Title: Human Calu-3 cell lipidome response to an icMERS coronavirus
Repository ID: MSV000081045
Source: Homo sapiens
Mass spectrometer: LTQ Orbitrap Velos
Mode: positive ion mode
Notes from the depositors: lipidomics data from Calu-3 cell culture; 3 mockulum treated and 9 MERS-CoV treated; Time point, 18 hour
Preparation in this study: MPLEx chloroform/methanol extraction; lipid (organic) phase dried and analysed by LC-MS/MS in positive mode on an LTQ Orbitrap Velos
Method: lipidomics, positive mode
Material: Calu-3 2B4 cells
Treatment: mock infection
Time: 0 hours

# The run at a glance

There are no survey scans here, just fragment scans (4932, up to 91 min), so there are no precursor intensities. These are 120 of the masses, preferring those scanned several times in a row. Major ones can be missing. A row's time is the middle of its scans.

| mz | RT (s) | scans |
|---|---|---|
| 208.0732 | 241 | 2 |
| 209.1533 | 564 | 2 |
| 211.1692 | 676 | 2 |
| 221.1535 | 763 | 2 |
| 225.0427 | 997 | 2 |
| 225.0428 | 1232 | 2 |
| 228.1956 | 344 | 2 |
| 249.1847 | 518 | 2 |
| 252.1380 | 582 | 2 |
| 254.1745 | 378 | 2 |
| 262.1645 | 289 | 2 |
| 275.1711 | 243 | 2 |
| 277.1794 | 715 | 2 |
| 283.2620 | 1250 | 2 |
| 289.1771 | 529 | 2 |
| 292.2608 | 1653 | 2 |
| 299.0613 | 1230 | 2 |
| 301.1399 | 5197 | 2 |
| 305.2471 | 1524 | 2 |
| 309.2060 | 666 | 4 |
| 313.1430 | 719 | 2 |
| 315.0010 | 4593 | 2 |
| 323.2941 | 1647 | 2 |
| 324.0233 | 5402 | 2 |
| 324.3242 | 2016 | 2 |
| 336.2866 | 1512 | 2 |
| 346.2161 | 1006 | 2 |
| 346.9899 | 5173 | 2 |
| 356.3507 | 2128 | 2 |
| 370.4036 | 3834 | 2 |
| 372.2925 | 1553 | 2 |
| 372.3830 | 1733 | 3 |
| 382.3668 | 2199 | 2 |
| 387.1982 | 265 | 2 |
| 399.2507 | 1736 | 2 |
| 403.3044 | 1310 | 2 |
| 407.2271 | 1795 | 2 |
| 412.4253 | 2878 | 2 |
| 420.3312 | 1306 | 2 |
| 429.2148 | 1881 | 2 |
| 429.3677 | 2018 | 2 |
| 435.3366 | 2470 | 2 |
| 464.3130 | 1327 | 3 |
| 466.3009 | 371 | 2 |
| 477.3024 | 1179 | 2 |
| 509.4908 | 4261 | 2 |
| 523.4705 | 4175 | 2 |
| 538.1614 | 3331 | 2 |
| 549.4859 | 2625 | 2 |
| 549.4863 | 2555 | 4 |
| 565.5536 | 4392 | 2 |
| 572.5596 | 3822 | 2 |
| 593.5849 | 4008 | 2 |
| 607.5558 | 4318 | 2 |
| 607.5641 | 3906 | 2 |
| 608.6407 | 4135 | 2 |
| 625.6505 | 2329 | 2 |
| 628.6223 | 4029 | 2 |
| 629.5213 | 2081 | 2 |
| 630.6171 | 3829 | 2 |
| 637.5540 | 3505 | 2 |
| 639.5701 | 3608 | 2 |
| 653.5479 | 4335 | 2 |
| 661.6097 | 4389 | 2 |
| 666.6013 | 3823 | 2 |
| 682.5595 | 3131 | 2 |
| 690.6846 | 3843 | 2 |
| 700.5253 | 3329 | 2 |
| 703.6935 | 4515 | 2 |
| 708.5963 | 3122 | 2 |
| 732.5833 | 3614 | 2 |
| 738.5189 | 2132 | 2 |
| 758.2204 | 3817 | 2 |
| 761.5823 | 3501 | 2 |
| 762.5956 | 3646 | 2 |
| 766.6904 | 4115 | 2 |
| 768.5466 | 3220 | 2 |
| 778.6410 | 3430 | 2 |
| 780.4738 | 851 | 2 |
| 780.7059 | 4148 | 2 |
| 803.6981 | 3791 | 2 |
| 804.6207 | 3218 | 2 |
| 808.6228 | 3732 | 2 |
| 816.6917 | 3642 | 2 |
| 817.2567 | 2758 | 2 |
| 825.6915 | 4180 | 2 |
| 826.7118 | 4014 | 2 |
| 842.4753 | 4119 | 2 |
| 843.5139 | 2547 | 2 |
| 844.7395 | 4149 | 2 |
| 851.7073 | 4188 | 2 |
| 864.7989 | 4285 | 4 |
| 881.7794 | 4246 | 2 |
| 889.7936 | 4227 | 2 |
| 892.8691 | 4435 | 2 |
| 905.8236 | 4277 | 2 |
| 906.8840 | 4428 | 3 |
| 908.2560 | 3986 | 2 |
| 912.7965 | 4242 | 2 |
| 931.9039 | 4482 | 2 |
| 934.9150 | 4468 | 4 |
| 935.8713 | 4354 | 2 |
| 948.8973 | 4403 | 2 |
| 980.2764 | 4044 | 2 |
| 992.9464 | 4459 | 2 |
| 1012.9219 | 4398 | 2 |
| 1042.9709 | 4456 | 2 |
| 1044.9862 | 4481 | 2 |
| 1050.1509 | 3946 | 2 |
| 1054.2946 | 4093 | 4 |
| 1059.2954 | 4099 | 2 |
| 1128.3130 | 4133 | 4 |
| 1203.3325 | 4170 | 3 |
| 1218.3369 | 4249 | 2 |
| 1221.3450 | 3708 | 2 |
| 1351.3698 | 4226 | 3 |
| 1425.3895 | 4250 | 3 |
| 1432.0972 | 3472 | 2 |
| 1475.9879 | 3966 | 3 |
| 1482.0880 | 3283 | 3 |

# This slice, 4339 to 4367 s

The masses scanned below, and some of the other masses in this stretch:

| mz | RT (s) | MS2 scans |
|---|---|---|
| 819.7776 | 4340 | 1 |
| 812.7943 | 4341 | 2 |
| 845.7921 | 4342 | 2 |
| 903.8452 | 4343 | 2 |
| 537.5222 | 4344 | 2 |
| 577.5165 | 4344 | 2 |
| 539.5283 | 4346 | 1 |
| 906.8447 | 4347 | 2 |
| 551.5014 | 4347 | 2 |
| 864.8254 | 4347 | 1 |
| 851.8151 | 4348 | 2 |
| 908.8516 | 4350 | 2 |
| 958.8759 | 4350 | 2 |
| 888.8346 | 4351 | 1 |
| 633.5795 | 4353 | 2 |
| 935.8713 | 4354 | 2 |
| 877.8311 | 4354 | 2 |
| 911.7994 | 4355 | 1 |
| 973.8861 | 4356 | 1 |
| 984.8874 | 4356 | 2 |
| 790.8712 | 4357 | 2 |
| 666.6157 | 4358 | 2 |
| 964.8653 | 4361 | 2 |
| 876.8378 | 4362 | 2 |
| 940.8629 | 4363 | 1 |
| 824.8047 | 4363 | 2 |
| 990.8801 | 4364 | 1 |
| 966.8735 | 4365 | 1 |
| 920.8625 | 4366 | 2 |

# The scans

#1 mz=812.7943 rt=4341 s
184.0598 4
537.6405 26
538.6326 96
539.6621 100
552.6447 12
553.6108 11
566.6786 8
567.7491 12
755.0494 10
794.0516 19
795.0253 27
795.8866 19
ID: Tentative composition C51H104NO5+. What was isolated is the M+2 isotope of that ion.

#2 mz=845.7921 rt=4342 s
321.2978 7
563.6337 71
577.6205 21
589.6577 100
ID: Tentative composition C55H105O5+. This scan alone may not settle the call. Some main peaks are unassigned, so the spectrum may be mixed.

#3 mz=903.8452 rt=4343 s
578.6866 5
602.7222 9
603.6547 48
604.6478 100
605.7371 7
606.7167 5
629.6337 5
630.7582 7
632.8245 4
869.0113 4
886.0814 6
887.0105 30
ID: Tentative composition C57H111N2O5+. This ion alone may not settle the call.

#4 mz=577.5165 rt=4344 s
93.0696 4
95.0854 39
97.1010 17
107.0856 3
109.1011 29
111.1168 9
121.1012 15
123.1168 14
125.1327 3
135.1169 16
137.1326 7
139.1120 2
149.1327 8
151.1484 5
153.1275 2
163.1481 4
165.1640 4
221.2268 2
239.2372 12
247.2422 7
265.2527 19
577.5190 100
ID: Composition C37H69O4+; not identified further. Estimated probability 1.00. Class: Glycerolipids.
Assigned peaks: 93.0696 C7H9+; 95.0854 C7H11+; 97.1010 C7H13+; 107.0856 C8H11+; 109.1011 C8H13+; 111.1168 C8H15+; 121.1012 C9H13+; 123.1168 C9H15+; 125.1327 C9H17+; 135.1169 C10H15+; 137.1326 C10H17+; 139.1120 C9H15O+; 149.1327 C11H17+; 151.1484 C11H19+; 153.1275 C10H17O+; 163.1481 C12H19+; 165.1640 C12H21+; 221.2268 C16H29+; 239.2372 C16H31O+; 247.2422 C18H31+; 265.2527 C18H33O+; 577.5190 C37H69O4+ precursor

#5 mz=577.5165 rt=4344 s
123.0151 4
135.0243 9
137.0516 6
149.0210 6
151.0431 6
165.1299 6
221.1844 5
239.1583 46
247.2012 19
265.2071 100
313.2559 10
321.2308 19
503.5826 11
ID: Composition C37H69O4+; not identified further. This scan alone may not settle the call. Some main peaks are unassigned, so the spectrum may be mixed.

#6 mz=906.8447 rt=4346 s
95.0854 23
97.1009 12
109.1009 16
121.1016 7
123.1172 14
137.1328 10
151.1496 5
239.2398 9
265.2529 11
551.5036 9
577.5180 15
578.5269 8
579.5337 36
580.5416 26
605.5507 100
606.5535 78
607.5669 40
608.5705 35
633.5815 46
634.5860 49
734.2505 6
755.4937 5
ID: [M+NH4]+ of TG 54:1, C57H108O6 (rule-based lipid annotation). Sum composition; the individual chains are not resolved.
Assigned peaks: 95.0854 C7H11+; 97.1009 C7H13+; 109.1009 C8H13+; 121.1016 C9H13+; 123.1172 C9H15+; 137.1328 C10H17+; 265.2529 C18H33O+; 551.5036 C35H67O4+; 577.5180 C37H69O4+; 579.5337 C37H71O4+; 605.5507 C39H73O4+; 607.5669 C39H75O4+; 633.5815 C41H77O4+

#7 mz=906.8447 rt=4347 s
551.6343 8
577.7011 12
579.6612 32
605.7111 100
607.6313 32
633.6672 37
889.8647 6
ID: Tentative composition C57H112NO6+. This scan alone may not settle the call.

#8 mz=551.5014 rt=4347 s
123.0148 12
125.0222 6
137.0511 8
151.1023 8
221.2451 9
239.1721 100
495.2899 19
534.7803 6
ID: Composition C35H67O4+; not identified further. This scan alone may not settle the call. Some main peaks are unassigned, so the spectrum may be mixed.

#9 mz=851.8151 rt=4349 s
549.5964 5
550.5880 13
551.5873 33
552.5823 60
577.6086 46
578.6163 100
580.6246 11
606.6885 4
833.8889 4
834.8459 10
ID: Tentative composition C53H107N2O5+. This ion alone may not settle the call.

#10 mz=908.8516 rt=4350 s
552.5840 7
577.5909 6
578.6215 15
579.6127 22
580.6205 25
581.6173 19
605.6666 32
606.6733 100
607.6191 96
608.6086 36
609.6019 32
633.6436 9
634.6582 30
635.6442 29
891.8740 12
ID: Tentative composition C57H112NO6+. What was isolated is the M+2 isotope of that ion.

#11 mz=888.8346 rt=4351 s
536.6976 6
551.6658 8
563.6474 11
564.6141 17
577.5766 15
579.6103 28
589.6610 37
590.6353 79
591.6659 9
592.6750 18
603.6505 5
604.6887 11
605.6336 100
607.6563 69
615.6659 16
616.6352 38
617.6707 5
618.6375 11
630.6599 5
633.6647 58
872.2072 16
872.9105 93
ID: Tentative composition C57H110NO5+. This scan alone may not settle the call.

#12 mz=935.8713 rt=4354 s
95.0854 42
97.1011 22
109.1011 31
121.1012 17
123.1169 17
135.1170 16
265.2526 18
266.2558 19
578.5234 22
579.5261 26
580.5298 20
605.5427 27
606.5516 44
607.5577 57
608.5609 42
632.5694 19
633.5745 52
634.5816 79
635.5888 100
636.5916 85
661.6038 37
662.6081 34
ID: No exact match. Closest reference: TG 56:1 ([M+NH4]+ 934.8797), shifted by +0.9952 (+N -CH). 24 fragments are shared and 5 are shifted. Formula C58H111NO6, [M+NH4]+. The formula is firmer than the structure.
Assigned peaks: 95.0854 C7H11+; 97.1011 C7H13+; 109.1011 C8H13+; 121.1012 C9H13+; 123.1169 C9H15+; 135.1170 C10H15+; 265.2526 C18H33O+; 580.5298 C36H70NO4+; 608.5609 C38H74NO4+; 636.5916 C40H78NO4+; 662.6081 C42H80NO4+

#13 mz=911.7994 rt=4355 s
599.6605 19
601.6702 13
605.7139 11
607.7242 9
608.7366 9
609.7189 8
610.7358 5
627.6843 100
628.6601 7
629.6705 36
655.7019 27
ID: Composition C57H108NaO6+; not identified further. This scan alone may not settle the call.

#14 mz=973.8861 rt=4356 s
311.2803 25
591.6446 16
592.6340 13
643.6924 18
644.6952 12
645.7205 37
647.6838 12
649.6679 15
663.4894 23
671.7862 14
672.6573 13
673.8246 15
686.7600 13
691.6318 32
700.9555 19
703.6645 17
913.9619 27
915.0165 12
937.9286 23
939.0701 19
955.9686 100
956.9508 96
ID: Tentative composition C61H117N2O6+. This ion alone may not settle the call.

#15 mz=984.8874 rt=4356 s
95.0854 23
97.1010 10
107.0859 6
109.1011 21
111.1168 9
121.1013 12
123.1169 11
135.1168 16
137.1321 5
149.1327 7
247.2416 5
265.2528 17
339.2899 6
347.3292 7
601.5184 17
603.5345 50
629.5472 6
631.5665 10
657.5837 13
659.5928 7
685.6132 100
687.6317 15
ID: [M+NH4]+ of TG 60:4, C63H114O6 (rule-based lipid annotation).
Assigned peaks: 95.0854 C7H11+; 97.1010 C7H13+; 107.0859 C8H11+; 109.1011 C8H13+; 111.1168 C8H15+; 121.1013 C9H13+; 123.1169 C9H15+; 135.1168 C10H15+; 137.1321 C10H17+; 149.1327 C11H17+; 247.2416 C18H31+; 265.2528 C18H33O+; 339.2899 C21H39O3+; 347.3292 C24H43O+; 601.5184 C39H69O4+; 603.5345 C39H71O4+; 629.5472 C41H73O4+; 631.5665 C41H75O4+; 657.5837 C43H77O4+; 685.6132 C45H81O4+; 687.6317 C45H83O4+

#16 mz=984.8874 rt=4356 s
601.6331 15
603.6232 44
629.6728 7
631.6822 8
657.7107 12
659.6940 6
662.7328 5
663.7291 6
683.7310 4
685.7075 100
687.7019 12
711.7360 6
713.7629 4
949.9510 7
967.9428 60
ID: Tentative composition C63H118NO6+. This scan alone may not settle the call.

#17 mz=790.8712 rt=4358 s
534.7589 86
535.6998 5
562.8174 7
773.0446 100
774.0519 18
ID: Tentative composition C54H112NO+. This scan alone may not settle the call.

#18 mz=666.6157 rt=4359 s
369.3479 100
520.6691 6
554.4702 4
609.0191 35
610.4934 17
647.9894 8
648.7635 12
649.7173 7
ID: Tentative composition C45H80NO2+.

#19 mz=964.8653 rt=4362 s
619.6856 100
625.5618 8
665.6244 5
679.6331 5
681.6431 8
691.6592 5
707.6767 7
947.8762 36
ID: Tentative composition C63H114NO5+. This scan alone may not settle the call.

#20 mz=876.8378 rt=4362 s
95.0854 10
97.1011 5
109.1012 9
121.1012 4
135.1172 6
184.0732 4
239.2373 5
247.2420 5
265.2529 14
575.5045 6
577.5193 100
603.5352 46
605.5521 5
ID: Formula only (level 4): C56H106O5, [M+NH4]+.
Assigned peaks: 95.0854 C7H11+; 97.1011 C7H13+; 109.1012 C8H13+; 121.1012 C9H13+; 135.1172 C10H15+; 239.2373 C16H31O+; 247.2420 C18H31+; 265.2529 C18H33O+; 577.5193 C37H69O4+; 605.5521 C39H73O4+

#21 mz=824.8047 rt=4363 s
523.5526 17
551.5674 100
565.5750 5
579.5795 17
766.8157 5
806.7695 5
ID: Tentative composition C52H106NO5+. This scan alone may not settle the call.

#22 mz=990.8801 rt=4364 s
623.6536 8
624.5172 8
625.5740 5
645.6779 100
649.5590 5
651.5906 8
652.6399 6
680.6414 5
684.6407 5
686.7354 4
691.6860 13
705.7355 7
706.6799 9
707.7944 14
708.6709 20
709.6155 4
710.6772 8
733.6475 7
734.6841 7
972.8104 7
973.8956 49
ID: Tentative composition C65H116NO5+. This scan alone may not settle the call. Estimated probability 0.72.
Assigned peaks: 625.5740 C39H77O5+; 649.5590 C44H73O3+; 651.5906 C41H79O5+; 652.6399 C45H82NO+; 709.6155 C47H81O4+; 733.6475 C50H85O3+; 734.6841 C50H88NO2+

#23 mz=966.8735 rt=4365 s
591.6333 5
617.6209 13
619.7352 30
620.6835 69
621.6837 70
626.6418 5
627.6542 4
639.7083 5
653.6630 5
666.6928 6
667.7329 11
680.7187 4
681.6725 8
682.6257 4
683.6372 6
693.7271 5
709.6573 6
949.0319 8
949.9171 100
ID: Tentative composition C63H114NO5+. What was isolated is the M+2 isotope of that ion.

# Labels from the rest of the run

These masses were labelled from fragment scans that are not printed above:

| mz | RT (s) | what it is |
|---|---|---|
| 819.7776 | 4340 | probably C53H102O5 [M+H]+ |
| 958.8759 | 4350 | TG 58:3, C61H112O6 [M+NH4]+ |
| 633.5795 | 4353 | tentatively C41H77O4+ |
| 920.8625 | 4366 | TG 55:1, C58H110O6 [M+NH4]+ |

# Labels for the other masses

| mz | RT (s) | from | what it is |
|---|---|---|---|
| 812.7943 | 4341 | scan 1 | perhaps an isotope peak of C51H104NO5+ |
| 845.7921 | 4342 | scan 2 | tentatively C55H105O5+ (the spectrum may be mixed) |
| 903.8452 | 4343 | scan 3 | tentatively C57H111N2O5+ |
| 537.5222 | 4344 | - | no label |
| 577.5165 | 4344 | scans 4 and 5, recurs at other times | C37H69O4+ (perhaps background, or a peak's tail) |
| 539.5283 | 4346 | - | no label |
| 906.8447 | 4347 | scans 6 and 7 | TG 54:1, C57H108O6 [M+NH4]+ |
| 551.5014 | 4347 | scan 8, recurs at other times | probably C35H67O4+ (the spectrum may be mixed) (perhaps background, or a peak's tail) |
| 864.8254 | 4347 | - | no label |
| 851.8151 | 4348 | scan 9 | tentatively C53H107N2O5+ |
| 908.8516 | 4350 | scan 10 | perhaps an isotope peak of C57H112NO6+ |
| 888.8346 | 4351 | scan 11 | tentatively C57H110NO5+ |
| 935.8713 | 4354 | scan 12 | probably C58H111NO6 [M+NH4]+ |
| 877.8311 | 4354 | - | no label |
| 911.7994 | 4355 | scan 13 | probably C57H108NaO6+ |
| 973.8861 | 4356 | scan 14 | tentatively C61H117N2O6+ |
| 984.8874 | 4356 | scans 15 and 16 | TG 60:4, C63H114O6 [M+NH4]+ |
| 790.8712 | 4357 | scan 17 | tentatively C54H112NO+ |
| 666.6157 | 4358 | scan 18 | tentatively C45H80NO2+ |
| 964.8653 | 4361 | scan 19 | tentatively C63H114NO5+ |
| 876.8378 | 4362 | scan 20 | probably C56H106O5 [M+NH4]+ |
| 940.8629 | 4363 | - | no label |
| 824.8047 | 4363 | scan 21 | tentatively C52H106NO5+ |
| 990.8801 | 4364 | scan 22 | tentatively C65H116NO5+ |
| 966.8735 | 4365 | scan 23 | perhaps an isotope peak of C63H114NO5+ |